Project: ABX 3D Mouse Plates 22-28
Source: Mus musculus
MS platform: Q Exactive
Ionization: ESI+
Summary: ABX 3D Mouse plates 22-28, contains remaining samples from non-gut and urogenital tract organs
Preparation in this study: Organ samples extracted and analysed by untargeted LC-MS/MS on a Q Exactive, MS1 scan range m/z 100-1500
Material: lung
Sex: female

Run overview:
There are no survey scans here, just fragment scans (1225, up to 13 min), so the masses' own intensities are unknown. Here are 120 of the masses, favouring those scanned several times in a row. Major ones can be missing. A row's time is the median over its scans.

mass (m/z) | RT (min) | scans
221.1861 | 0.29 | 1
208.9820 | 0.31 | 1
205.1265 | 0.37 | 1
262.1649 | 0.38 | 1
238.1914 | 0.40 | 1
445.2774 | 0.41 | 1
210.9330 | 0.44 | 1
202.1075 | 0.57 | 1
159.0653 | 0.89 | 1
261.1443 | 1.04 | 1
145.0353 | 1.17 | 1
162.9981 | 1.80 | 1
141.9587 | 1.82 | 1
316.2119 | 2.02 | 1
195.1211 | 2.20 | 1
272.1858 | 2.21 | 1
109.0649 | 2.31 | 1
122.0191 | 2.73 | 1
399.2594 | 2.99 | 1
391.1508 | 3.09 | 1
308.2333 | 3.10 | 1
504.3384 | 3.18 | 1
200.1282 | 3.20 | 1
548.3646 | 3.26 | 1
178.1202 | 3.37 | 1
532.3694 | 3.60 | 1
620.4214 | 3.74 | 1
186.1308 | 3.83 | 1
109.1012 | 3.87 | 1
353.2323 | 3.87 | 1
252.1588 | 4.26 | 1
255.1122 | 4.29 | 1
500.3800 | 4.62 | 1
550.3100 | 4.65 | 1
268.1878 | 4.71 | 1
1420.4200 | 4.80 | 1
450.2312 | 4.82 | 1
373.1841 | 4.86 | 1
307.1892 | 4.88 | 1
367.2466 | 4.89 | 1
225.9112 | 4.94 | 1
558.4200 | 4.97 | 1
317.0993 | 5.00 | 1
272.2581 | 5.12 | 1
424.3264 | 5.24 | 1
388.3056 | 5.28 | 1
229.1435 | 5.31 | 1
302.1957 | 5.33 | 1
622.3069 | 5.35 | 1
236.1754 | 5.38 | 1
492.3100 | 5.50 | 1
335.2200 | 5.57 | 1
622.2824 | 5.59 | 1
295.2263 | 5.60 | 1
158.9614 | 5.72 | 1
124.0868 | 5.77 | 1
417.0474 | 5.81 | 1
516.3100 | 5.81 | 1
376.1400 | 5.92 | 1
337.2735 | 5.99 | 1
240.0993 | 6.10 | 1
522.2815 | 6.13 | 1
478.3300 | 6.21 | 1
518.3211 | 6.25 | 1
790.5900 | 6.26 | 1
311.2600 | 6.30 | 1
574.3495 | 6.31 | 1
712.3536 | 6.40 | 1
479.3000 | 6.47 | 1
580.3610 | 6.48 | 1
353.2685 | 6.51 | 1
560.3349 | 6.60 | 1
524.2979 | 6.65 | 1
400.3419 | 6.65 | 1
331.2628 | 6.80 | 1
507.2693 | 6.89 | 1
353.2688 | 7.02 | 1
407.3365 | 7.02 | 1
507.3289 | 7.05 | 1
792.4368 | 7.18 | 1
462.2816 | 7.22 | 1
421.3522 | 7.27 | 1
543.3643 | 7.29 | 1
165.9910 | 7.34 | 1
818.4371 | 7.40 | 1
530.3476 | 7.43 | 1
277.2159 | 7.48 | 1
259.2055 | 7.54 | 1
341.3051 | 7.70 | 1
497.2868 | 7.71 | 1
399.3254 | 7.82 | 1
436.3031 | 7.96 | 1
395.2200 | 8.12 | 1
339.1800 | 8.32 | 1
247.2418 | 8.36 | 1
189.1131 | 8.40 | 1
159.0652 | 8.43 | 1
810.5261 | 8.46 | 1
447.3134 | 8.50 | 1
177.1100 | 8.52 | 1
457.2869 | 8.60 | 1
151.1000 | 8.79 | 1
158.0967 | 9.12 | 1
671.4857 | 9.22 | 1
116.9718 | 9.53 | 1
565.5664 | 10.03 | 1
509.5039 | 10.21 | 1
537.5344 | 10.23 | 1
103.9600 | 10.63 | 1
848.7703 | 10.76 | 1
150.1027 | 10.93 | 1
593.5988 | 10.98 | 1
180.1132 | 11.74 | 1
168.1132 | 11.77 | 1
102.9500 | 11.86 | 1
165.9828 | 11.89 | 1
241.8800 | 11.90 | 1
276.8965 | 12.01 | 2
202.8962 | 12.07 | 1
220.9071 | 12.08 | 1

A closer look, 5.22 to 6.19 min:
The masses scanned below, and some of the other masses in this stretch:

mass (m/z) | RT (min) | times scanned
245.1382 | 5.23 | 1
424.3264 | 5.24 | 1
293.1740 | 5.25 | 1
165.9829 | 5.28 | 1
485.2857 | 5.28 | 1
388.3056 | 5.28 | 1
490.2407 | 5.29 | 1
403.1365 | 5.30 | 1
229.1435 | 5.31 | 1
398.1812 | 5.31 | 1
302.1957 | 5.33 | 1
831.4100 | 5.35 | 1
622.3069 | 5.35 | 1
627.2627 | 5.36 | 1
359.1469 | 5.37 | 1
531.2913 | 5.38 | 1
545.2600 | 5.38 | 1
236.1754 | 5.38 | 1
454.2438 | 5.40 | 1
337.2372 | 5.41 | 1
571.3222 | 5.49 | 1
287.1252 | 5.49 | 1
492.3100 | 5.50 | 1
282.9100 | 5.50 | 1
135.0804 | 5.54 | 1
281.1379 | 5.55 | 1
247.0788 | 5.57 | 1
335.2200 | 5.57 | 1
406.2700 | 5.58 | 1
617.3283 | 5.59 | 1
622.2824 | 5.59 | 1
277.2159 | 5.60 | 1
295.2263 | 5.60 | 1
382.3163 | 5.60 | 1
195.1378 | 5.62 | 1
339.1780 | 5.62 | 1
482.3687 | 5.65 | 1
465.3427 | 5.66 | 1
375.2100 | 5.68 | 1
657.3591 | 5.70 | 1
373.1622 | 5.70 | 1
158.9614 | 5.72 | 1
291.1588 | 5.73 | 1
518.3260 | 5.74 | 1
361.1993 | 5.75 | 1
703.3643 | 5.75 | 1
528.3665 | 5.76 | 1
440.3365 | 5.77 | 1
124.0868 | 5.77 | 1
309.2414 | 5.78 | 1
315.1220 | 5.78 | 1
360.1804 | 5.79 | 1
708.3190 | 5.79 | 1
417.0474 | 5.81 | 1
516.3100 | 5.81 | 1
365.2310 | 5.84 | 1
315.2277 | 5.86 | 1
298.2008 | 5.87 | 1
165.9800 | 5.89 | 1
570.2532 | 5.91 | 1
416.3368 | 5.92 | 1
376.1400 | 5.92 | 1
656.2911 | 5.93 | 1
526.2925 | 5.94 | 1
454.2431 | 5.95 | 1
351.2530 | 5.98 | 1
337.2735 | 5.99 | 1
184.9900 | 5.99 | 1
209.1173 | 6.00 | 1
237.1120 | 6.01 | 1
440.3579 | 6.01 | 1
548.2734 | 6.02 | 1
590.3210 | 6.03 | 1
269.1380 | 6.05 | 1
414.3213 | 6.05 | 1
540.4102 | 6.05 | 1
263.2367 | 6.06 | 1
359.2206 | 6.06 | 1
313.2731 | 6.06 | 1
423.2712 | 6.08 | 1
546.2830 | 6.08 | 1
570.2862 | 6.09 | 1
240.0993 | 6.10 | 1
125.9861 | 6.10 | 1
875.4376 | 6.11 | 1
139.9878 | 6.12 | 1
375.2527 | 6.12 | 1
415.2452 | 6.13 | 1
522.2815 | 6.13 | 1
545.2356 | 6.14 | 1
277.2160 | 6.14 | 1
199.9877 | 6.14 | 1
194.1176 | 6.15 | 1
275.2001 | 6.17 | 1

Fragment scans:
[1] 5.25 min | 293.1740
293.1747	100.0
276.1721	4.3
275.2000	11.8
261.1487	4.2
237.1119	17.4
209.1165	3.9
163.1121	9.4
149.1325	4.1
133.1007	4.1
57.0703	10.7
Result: Ion formula probably C17H25O4+. (p = 0.80).
Peak formulas, by exact mass: 57.0703 C4H9+; 133.1007 C10H13+; 149.1325 C11H17+; 163.1121 C11H15O+; 209.1165 C12H17O3+; 237.1119 C13H17O4+; 261.1487 C16H21O3+; 276.1721 C17H24O3+•; 293.1747 C17H25O4+ (precursor)

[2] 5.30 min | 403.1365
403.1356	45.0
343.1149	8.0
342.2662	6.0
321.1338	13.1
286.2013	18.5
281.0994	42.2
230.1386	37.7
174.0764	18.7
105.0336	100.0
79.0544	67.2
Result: Likely formula C19H24O8 ([M+Na]+, ion C19H24NaO8+). (p = 0.97).
Possible structures for C19H24O8 [M+Na]+ (probability): CC(=O)OCC(CCOC(=O)c1ccccc1)(COC(C)=O)COC(C)=O (in silico): 13%; COC(C=CC(OC(C)=O)C(COC(C)=O)OC(=O)c1ccccc1)OC: 3%; other: 84%
Peak formulas, by exact mass: 79.0544 C6H7+; 105.0336 C7H5O+; 281.0994 C12H18NaO6+; 321.1338 C17H21O6+; 343.1149 C17H20NaO6+; 403.1356 C19H24NaO8+ (precursor)

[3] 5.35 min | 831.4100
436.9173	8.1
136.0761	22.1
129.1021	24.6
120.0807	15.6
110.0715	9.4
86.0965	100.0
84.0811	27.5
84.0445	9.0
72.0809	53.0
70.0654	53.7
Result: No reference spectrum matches. No formula scored well. Small ions: 136.0761 C8H10NO+, 129.1021 C6H13N2O+, 120.0807 C8H10N+, 110.0715 C5H8N3+, 86.0965 C5H12N+, 84.0811 C5H10N+, 84.0445 C4H6NO+, 72.0809 C4H10N+, 70.0654 C4H8N+. Often a marker: 136.0761 (tyrosine immonium), 120.0807 (phenylalanine immonium), 86.0965 (leucine or isoleucine immonium); isomers are possible.

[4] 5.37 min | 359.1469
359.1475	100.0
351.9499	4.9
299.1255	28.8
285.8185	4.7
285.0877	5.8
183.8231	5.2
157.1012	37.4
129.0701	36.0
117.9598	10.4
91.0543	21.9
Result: Likely formula C18H24O6 ([M+Na]+, ion C18H24NaO6+). (p = 0.96).
Possible structures for C18H24O6 [M+Na]+ (probability): CC(=O)OCC(CCc1ccccc1)(COC(C)=O)COC(C)=O (in silico): 7%; [(3R,4S,6R)-4,6-diacetyloxy-6-phenylhexan-3-yl] acetate, CCC(OC(C)=O)C(CC(OC(C)=O)c1ccccc1)OC(C)=O: 5%; CC(=O)OC(C)c1cc(C(C)OC(C)=O)cc(C(C)OC(C)=O)c1: 4%; other: 84%
Peak formulas, by exact mass: 91.0543 C7H7+; 129.0701 C10H9+; 157.1012 C12H13+; 299.1255 C16H20NaO4+; 359.1475 C18H24NaO6+ (precursor)

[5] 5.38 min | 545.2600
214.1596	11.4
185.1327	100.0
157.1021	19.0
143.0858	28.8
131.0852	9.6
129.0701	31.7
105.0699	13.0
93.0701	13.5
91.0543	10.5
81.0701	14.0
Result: Formula C33H34F2N2O3 ([M+H]+), rings plus double bonds: 17. No structure assigned.
Peak formulas, by exact mass: 81.0701 C6H9+; 91.0543 C7H7+; 105.0699 C8H9+; 131.0852 C10H11+

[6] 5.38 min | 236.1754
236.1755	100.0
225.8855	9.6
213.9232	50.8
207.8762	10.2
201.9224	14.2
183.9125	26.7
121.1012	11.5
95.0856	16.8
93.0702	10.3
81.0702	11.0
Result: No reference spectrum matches. No formula scored well. Small ions: 121.1012 C9H13+, 95.0856 C7H11+, 93.0702 C7H9+, 81.0702 C6H9+.

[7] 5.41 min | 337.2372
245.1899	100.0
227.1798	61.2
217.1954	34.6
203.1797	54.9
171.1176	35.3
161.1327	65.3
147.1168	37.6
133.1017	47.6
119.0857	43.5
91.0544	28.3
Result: The ion is C20H33O4+. (p = 1.00).
Peak formulas, by exact mass: 91.0544 C7H7+; 119.0857 C9H11+; 133.1017 C10H13+; 147.1168 C11H15+; 161.1327 C12H17+; 171.1176 C13H15+; 203.1797 C15H23+; 217.1954 C16H25+; 227.1798 C17H23+; 245.1899 C17H25O+

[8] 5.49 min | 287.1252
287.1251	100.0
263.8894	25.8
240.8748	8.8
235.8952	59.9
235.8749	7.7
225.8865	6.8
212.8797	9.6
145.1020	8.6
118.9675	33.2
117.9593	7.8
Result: Ion formula probably C15H20NaO4+. This ion alone may not settle the call. Some main peaks are unassigned, so the spectrum may be mixed.

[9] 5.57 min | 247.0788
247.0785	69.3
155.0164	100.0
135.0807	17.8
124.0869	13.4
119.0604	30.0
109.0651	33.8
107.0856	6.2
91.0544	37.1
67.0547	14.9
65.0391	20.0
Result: The ion is C14H15O2S+. (p = 0.98). Likely class: Benzene and substituted derivatives.
Peak formulas, by exact mass: 65.0391 C5H5+; 67.0547 C5H7+; 91.0544 C7H7+; 107.0856 C8H11+; 109.0651 C7H9O+; 135.0807 C9H11O+; 155.0164 C7H7O2S+; 247.0785 C14H15O2S+ (precursor)

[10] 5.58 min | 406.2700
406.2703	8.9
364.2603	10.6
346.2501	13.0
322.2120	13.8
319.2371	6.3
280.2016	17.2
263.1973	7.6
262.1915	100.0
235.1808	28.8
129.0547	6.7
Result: The ion is C22H36N3O4+. (p = 0.99).
Peak formulas, by exact mass: 129.0547 C6H9O3+; 235.1808 C14H23N2O+; 262.1915 C15H24N3O+; 280.2016 C15H26N3O2+; 319.2371 C19H31N2O2+; 322.2120 C17H28N3O3+; 346.2501 C20H32N3O2+; 364.2603 C20H34N3O3+; 406.2703 C22H36N3O4+ (precursor)

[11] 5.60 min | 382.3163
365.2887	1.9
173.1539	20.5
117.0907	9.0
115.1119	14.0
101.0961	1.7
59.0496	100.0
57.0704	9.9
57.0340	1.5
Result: Likely formula C19H40O6 ([M+NH4]+, ion C19H44NO6+). (p = 0.98). Likely class: Organooxygen compounds.
Possible structures for C19H40O6 [M+NH4]+ (probability): 5,8,11,14-tetramethyl-4,7,10,13,16-pentaoxaicosan-2-ol, CCCCOCC(C)OCC(C)OCC(C)OCC(C)OCC(C)O: 21%; CCCCOC(C)COC(C)COC(C)COC(C)COC(C)CO: 10%; CC(C)COC(C)COC(C)COC(C)COC(C)COC(C)CO: 6%; other: 63%
Peak formulas, by exact mass: 57.0704 C4H9+; 59.0496 C3H7O+; 115.1119 C7H15O+; 117.0907 C6H13O2+; 173.1539 C10H21O2+

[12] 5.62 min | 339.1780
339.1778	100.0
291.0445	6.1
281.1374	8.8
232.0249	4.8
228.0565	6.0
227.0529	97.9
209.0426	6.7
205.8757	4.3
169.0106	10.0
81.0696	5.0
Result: Likely formula C16H28O6 ([M+Na]+, ion C16H28NaO6+). (p = 0.92).
Peak formulas, by exact mass: 81.0696 C6H9+; 169.0106 C5H6NaO5+; 209.0426 C8H10NaO5+; 227.0529 C8H12NaO6+; 339.1778 C16H28NaO6+ (precursor)

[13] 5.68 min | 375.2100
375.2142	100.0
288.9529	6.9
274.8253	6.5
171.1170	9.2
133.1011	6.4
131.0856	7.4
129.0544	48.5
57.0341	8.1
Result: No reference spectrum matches. No formula scored well. Small ions: 171.1170 C13H15+, 133.1011 C10H13+, 131.0856 C10H11+, 57.0341 C3H5O+.

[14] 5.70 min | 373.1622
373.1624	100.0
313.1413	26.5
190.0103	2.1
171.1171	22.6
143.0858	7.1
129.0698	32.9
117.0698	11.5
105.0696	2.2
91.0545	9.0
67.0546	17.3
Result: Likely formula C19H26O6 ([M+Na]+, ion C19H26NaO6+). (p = 0.98).
Peak formulas, by exact mass: 67.0546 C5H7+; 91.0545 C7H7+; 105.0696 C8H9+; 117.0698 C9H9+; 129.0698 C10H9+; 143.0858 C11H11+; 171.1171 C13H15+; 313.1413 C17H22NaO4+; 373.1624 C19H26NaO6+ (precursor)

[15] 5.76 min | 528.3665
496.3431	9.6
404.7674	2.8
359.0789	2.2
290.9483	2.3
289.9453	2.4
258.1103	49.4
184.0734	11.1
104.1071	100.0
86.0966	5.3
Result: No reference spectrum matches. No formula scored well. Small ions: 104.1071 C5H14NO+, 86.0966 C5H12N+. Often a marker: 104.1071 (choline); isomers are possible.

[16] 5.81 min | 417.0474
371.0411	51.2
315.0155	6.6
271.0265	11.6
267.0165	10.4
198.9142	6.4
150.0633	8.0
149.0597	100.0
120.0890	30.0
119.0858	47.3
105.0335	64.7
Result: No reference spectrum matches. No formula scored well. Precursor loses CH2O2 to 371.0411. Small ions: 119.0858 C9H11+.

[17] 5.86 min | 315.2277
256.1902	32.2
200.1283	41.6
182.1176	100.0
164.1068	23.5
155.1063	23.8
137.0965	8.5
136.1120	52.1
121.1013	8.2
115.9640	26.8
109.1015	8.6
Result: The ion is C16H31N2O4+. (p = 1.00).
Peak formulas, by exact mass: 109.1015 C8H13+; 121.1013 C9H13+; 136.1120 C9H14N+; 137.0965 C9H13O+; 155.1063 C9H15O2+; 164.1068 C10H14NO+; 182.1176 C10H16NO2+; 200.1283 C10H18NO3+; 256.1902 C14H26NO3+

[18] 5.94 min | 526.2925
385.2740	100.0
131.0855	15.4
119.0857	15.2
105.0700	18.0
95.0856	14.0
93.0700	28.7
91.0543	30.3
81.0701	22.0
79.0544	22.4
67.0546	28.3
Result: LPE 22:6, C27H44NO7P, [M+H]+; lysophosphatidylethanolamine by its class-specific fragments. Double-bond position and branching are not determined.
Peak formulas, by exact mass: 67.0546 C5H7+; 79.0544 C6H7+; 81.0701 C6H9+; 91.0543 C7H7+; 93.0700 C7H9+; 95.0856 C7H11+; 105.0700 C8H9+; 119.0857 C9H11+; 131.0855 C10H11+; 385.2740 C25H37O3+

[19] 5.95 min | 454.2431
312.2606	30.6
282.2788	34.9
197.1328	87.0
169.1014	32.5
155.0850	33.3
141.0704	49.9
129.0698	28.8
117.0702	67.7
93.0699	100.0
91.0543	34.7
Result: Likely formula C23H32O8 ([M+NH4]+, ion C23H36NO8+). (p = 0.94).
Peak formulas, by exact mass: 91.0543 C7H7+; 93.0699 C7H9+; 117.0702 C9H9+; 129.0698 C10H9+; 141.0704 C11H9+; 155.0850 C12H11+; 169.1014 C13H13+; 197.1328 C15H17+

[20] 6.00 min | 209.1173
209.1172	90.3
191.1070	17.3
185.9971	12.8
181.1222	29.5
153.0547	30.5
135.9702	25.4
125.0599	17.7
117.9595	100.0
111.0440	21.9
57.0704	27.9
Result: Ion formula probably C12H17O3+.

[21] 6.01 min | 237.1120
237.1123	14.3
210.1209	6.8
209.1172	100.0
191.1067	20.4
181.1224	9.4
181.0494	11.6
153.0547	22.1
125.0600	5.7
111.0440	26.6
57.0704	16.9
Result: The ion is C13H17O4+. (p = 0.99).
Peak formulas, by exact mass: 57.0704 C4H9+; 111.0440 C6H7O2+; 125.0600 C7H9O2+; 153.0547 C8H9O3+; 181.0494 C9H9O4+; 181.1224 C11H17O2+; 191.1067 C12H15O2+; 209.1172 C12H17O3+; 237.1123 C13H17O4+ (precursor)

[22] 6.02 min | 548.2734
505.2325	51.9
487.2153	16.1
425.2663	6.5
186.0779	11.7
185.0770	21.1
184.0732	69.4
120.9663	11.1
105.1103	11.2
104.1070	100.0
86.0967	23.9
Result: Appears at about the same time as scan 18, and the two masses fit one molecule, C27H44NO7P, as [M+H]+ there and [M+Na]+ here. Tentatively the lipid LPE 22:6 (C27H44NO7P, [M+Na]+). (p = 0.56).
Peak formulas, by exact mass: 86.0967 C5H12N+; 104.1070 C5H14NO+; 505.2325 C25H39NaO7P+

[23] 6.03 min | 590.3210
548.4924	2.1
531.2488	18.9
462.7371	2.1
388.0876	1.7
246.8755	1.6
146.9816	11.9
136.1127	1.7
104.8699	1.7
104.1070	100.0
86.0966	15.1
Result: Tentatively the lipid LPC 22:6 (C30H50NO7P, [M+Na]+). (p = 0.60).
Peak formulas, by exact mass: 86.0966 C5H12N+; 104.1070 C5H14NO+; 146.9816 C2H5NaO4P+; 531.2488 C27H41NaO7P+

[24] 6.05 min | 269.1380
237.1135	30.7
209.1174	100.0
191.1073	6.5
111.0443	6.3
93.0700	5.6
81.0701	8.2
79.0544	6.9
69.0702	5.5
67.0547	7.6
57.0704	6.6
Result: Ion formula probably C14H21O5+. (p = 0.76).
Peak formulas, by exact mass: 57.0704 C4H9+; 67.0547 C5H7+; 69.0702 C5H9+; 79.0544 C6H7+; 81.0701 C6H9+; 93.0700 C7H9+; 111.0443 C6H7O2+; 191.1073 C12H15O2+; 209.1174 C12H17O3+

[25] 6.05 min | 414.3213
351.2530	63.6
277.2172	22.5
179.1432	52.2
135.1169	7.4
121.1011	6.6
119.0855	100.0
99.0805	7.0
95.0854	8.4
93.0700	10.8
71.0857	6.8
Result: Ion formula probably C23H44NO5+. (p = 0.65).
Peak formulas, by exact mass: 71.0857 C5H11+; 93.0700 C7H9+; 95.0854 C7H11+; 99.0805 C6H11O+; 119.0855 C9H11+; 121.1011 C9H13+; 135.1169 C10H15+; 179.1432 C12H19O+; 351.2530 C21H35O4+

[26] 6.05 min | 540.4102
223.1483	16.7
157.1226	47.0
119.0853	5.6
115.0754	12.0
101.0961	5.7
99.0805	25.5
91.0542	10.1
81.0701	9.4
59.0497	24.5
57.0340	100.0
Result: Likely formula C27H54O9 ([M+NH4]+, ion C27H58NO9+). (p = 0.86). Likely class: Organooxygen compounds.
Possible structures for C27H54O9 [M+NH4]+ (probability): C=CCOCC(C)OCC(C)OCC(C)OCC(C)OCC(C)OCC(C)OCC(C)OCC(C)O (in silico): 19%; C=CCOC(C)COC(C)COC(C)COC(C)COC(C)COC(C)COC(C)COC(C)CO (in silico): 3%; other: 78%
Peak formulas, by exact mass: 57.0340 C3H5O+; 59.0497 C3H7O+; 81.0701 C6H9+; 91.0542 C7H7+; 99.0805 C6H11O+; 101.0961 C6H13O+; 115.0754 C6H11O2+; 119.0853 C9H11+; 157.1226 C9H17O2+; 223.1483 C17H19+

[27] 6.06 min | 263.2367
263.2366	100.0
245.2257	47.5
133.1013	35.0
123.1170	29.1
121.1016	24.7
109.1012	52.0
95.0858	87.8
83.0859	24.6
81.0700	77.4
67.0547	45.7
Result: The ion is C18H31O+. (p = 1.00). Likely class: Fatty Acyls.
Peak formulas, by exact mass: 67.0547 C5H7+; 81.0700 C6H9+; 83.0859 C6H11+; 95.0858 C7H11+; 109.1012 C8H13+; 121.1016 C9H13+; 123.1170 C9H15+; 133.1013 C10H13+; 245.2257 C18H29+; 263.2366 C18H31O+ (precursor)

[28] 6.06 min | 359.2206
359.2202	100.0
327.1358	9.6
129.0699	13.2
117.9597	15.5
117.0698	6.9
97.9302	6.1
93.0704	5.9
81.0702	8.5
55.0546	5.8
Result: Ion formula probably C22H31O4+. (p = 0.56).
Possible structures for C22H30O4 [M+H]+ (probability): CCC=CCC=CCC(O)CC=C1C(=O)C=CC1CC=CCCC(=O)O: 11%; other: 89%
Peak formulas, by exact mass: 55.0546 C4H7+; 81.0702 C6H9+; 93.0704 C7H9+; 117.0698 C9H9+; 129.0699 C10H9+; 359.2202 C22H31O4+ (precursor)

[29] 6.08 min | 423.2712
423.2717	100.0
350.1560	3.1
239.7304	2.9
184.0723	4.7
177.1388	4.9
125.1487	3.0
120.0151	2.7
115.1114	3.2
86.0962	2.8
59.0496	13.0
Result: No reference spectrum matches. No formula scored well. Small ions: 86.0962 C5H12N+, 59.0496 C3H7O+.

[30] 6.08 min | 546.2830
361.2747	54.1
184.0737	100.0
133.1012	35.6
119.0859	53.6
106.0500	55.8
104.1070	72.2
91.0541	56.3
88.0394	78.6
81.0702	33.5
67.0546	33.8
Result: Tentatively the lipid LPS 20:4 (C26H44NO9P, [M+H]+). (p = 0.56).
Peak formulas, by exact mass: 67.0546 C5H7+; 81.0702 C6H9+; 88.0394 C3H6NO2+; 91.0541 C7H7+; 104.1070 C5H14NO+; 106.0500 C3H8NO3+; 119.0859 C9H11+; 133.1012 C10H13+; 184.0737 C5H15NO4P+; 361.2747 C23H37O3+

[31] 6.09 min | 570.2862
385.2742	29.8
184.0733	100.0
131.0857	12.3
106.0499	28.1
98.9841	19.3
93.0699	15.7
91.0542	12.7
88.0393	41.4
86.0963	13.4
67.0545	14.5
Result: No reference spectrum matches. No formula scored well. Small ions: 131.0857 C10H11+, 106.0499 C3H8NO3+, 93.0699 C7H9+, 91.0542 C7H7+, 88.0393 C3H6NO2+, 86.0963 C5H12N+, 67.0545 C5H7+.

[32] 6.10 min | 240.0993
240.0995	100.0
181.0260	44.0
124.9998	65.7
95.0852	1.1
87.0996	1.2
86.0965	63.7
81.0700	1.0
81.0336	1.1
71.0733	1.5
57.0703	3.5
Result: [M]+ of C8H19NO5P; a weak lead is C[N+](C)(C)CCOP(=O)(O)OCCC=O or something close to it. (p = 0.50). Likely class: Organic phosphoric acids and derivatives.
Peak formulas, by exact mass: 57.0703 C4H9+; 86.0965 C5H12N+; 124.9998 C2H6O4P+; 181.0260 C5H10O5P+; 240.0995 C8H19NO5P+ (precursor)

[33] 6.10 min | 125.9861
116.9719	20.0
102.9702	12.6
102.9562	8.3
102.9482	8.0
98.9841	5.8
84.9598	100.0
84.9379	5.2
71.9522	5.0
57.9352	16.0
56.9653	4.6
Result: Likely inorganic or metal-containing ion. (p = 0.80)

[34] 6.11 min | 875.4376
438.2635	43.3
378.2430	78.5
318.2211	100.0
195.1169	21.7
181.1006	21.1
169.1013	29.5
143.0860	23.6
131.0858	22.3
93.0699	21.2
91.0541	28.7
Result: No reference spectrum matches. No formula scored well. Small ions: 169.1013 C13H13+, 143.0860 C11H11+, 131.0858 C10H11+, 93.0699 C7H9+, 91.0541 C7H7+. Often a marker: 91.0541 (benzyl or tropylium); isomers are possible.

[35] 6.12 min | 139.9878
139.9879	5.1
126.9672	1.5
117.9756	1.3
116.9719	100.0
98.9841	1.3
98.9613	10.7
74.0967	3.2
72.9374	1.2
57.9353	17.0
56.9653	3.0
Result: Likely inorganic or metal-containing ion. A better scan would help confirm this. (p = 0.78)

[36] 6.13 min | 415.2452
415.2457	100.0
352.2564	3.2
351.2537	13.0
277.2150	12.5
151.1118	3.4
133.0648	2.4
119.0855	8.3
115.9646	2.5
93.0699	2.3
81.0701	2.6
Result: Ion formula probably C23H36NaO5+. A better scan would help confirm this. (p = 0.70).
Peak formulas, by exact mass: 81.0701 C6H9+; 93.0699 C7H9+; 119.0855 C9H11+; 133.0648 C9H9O+; 151.1118 C10H15O+; 277.2150 C16H30NaO2+; 351.2537 C21H35O4+; 415.2457 C23H36NaO5+ (precursor)

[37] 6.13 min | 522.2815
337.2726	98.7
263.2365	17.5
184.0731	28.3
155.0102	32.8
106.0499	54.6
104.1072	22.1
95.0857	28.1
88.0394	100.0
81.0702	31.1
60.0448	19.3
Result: Tentatively the lipid LPS 18:2 (C24H44NO9P, [M+H]+). (p = 0.64).
Peak formulas, by exact mass: 60.0448 C2H6NO+; 81.0702 C6H9+; 88.0394 C3H6NO2+; 95.0857 C7H11+; 104.1072 C5H14NO+; 106.0499 C3H8NO3+; 155.0102 C3H8O5P+; 184.0731 C5H15NO4P+; 263.2365 C18H31O+; 337.2726 C21H37O3+

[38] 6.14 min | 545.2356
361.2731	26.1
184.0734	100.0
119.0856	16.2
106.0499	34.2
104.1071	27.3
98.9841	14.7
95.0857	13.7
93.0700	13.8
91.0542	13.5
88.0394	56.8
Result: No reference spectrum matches. No formula scored well. Small ions: 119.0856 C9H11+, 106.0499 C3H8NO3+, 104.1071 C5H14NO+, 95.0857 C7H11+, 93.0700 C7H9+, 91.0542 C7H7+, 88.0394 C3H6NO2+. Often a marker: 104.1071 (choline); isomers are possible.

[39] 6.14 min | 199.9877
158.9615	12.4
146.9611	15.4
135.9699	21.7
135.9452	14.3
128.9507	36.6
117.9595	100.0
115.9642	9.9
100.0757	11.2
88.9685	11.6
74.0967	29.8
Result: Likely inorganic or metal-containing ion. (p = 0.80)

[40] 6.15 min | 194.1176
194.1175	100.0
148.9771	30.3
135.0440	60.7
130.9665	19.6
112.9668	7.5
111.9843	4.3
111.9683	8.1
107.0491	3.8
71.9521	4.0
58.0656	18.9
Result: [M]+ of C11H16NO2; best candidate, uncertain: (4-carboxyphenyl)methyl-trimethylazanium, C[N+](C)(C)Cc1ccc(C(=O)O)cc1. (p = 0.52).
Possible structures for C11H16NO2 [M]+ (probability): (4-carboxyphenyl)methyl-trimethylazanium, C[N+](C)(C)Cc1ccc(C(=O)O)cc1: 52%; other: 48%
Peak formulas, by exact mass: 58.0656 C3H8N+; 107.0491 C7H7O+; 135.0440 C8H7O2+; 194.1175 C11H16NO2+ (precursor)

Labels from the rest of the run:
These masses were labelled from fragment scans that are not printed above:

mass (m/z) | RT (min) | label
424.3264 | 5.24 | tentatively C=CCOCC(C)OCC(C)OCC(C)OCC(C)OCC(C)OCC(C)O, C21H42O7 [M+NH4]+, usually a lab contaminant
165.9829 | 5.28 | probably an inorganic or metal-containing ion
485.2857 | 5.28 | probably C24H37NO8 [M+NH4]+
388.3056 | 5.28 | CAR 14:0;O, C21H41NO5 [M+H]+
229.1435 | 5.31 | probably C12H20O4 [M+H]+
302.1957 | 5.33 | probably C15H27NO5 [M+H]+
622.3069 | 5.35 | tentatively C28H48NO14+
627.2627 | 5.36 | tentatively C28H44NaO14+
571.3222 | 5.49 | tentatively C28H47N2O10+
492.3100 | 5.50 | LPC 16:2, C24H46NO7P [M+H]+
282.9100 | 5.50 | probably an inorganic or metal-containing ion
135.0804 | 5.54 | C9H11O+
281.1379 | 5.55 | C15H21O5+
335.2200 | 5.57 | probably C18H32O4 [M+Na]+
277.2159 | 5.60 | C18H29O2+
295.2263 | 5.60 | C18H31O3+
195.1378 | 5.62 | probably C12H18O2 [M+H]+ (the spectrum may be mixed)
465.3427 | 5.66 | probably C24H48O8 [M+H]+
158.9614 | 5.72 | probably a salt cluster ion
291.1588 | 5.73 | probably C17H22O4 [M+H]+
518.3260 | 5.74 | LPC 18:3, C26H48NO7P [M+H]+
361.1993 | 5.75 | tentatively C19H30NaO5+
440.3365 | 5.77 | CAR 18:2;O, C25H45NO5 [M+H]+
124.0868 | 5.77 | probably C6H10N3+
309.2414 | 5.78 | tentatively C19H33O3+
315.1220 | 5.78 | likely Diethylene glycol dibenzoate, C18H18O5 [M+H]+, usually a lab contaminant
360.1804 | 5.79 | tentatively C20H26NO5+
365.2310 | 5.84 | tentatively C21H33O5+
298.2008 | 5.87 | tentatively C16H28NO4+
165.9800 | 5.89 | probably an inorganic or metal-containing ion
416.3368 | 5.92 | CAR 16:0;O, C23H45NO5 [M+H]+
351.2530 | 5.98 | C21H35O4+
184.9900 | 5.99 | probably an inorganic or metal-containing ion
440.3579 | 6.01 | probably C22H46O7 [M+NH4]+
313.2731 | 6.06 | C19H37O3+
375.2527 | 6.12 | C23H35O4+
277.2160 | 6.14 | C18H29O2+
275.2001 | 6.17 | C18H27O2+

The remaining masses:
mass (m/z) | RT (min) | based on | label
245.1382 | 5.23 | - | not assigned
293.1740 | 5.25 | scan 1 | tentatively C17H25O4+
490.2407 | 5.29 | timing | probably [M+Na]+ of the molecule that gives 485.2857 (C24H37NO8)
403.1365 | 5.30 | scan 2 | probably C19H24O8 [M+Na]+
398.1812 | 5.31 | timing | probably [M+NH4]+ of the molecule that gives 403.1365 (C19H24O8)
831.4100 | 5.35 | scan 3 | not assigned
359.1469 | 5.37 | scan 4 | probably C18H24O6 [M+Na]+
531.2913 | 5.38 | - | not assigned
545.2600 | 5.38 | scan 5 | probably C33H34F2N2O3 [M+H]+
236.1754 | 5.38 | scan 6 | not assigned
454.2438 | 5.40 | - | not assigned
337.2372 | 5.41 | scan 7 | C20H33O4+
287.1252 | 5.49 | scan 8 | tentatively C15H20NaO4+ (the spectrum may be mixed)
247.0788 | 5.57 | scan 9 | C14H15O2S+
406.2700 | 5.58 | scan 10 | C22H36N3O4+
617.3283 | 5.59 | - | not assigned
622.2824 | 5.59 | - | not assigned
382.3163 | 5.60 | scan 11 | probably C19H40O6 [M+NH4]+
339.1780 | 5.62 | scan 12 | probably C16H28O6 [M+Na]+
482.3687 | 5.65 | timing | probably [M+NH4]+ of the molecule that gives 465.3427 (C24H48O8)
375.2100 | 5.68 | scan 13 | not assigned
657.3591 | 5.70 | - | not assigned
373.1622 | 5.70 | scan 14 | probably C19H26O6 [M+Na]+
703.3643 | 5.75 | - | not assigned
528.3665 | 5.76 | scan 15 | not assigned
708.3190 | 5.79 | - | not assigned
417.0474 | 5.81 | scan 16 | not assigned
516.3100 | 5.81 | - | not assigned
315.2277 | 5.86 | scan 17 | C16H31N2O4+
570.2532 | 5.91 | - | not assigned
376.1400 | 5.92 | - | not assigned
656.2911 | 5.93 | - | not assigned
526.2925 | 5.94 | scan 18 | LPE 22:6, C27H44NO7P [M+H]+
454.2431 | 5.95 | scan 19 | probably C23H32O8 [M+NH4]+
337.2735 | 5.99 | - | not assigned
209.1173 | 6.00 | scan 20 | tentatively C12H17O3+
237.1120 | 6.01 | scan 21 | C13H17O4+
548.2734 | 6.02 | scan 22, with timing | probably [M+Na]+ of the molecule that gives 526.2925 (LPE 22:6)
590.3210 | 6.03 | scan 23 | tentatively LPC 22:6, C30H50NO7P [M+Na]+
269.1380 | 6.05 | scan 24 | tentatively C14H21O5+
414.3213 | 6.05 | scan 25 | tentatively C23H44NO5+
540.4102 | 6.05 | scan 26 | probably C27H54O9 [M+NH4]+
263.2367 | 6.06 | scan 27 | C18H31O+
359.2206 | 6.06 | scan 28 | tentatively C22H31O4+
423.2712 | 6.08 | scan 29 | not assigned
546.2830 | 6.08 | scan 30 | tentatively LPS 20:4, C26H44NO9P [M+H]+
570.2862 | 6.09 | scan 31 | not assigned
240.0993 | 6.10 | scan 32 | tentatively C[N+](C)(C)CCOP(=O)(O)OCCC=O or an isomer, C8H19NO5P [M]+
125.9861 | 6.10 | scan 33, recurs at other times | probably an inorganic or metal-containing ion (perhaps background, or a peak's tail)
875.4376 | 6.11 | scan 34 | not assigned
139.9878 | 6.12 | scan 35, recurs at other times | probably an inorganic or metal-containing ion (perhaps background, or a peak's tail)
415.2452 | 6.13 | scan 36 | tentatively C23H36NaO5+
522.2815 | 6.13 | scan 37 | tentatively LPS 18:2, C24H44NO9P [M+H]+
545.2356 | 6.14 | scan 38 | not assigned
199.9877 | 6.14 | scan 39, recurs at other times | probably an inorganic or metal-containing ion (perhaps background, or a peak's tail)
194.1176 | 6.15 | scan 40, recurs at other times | tentatively (4-carboxyphenyl)methyl-trimethylazanium, C11H16NO2 [M]+, usually a lab contaminant (perhaps background, or a peak's tail)

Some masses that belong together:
- At 5.28 min, 2 masses probably come from one molecule, C24H37NO8: 485.2857 [M+NH4]+ and 490.2407 [M+Na]+.
- At 5.30 min, 2 masses probably come from one molecule, C19H24O8: 403.1365 [M+Na]+ and 398.1812 [M+NH4]+.
- At 5.66 min, 2 masses probably come from one molecule, C24H48O8: 465.3427 [M+H]+ and 482.3687 [M+NH4]+.
- At 5.94 min, 2 masses probably come from one molecule, LPE 22:6 (C27H44NO7P): 526.2925 [M+H]+ and 548.2734 [M+Na]+.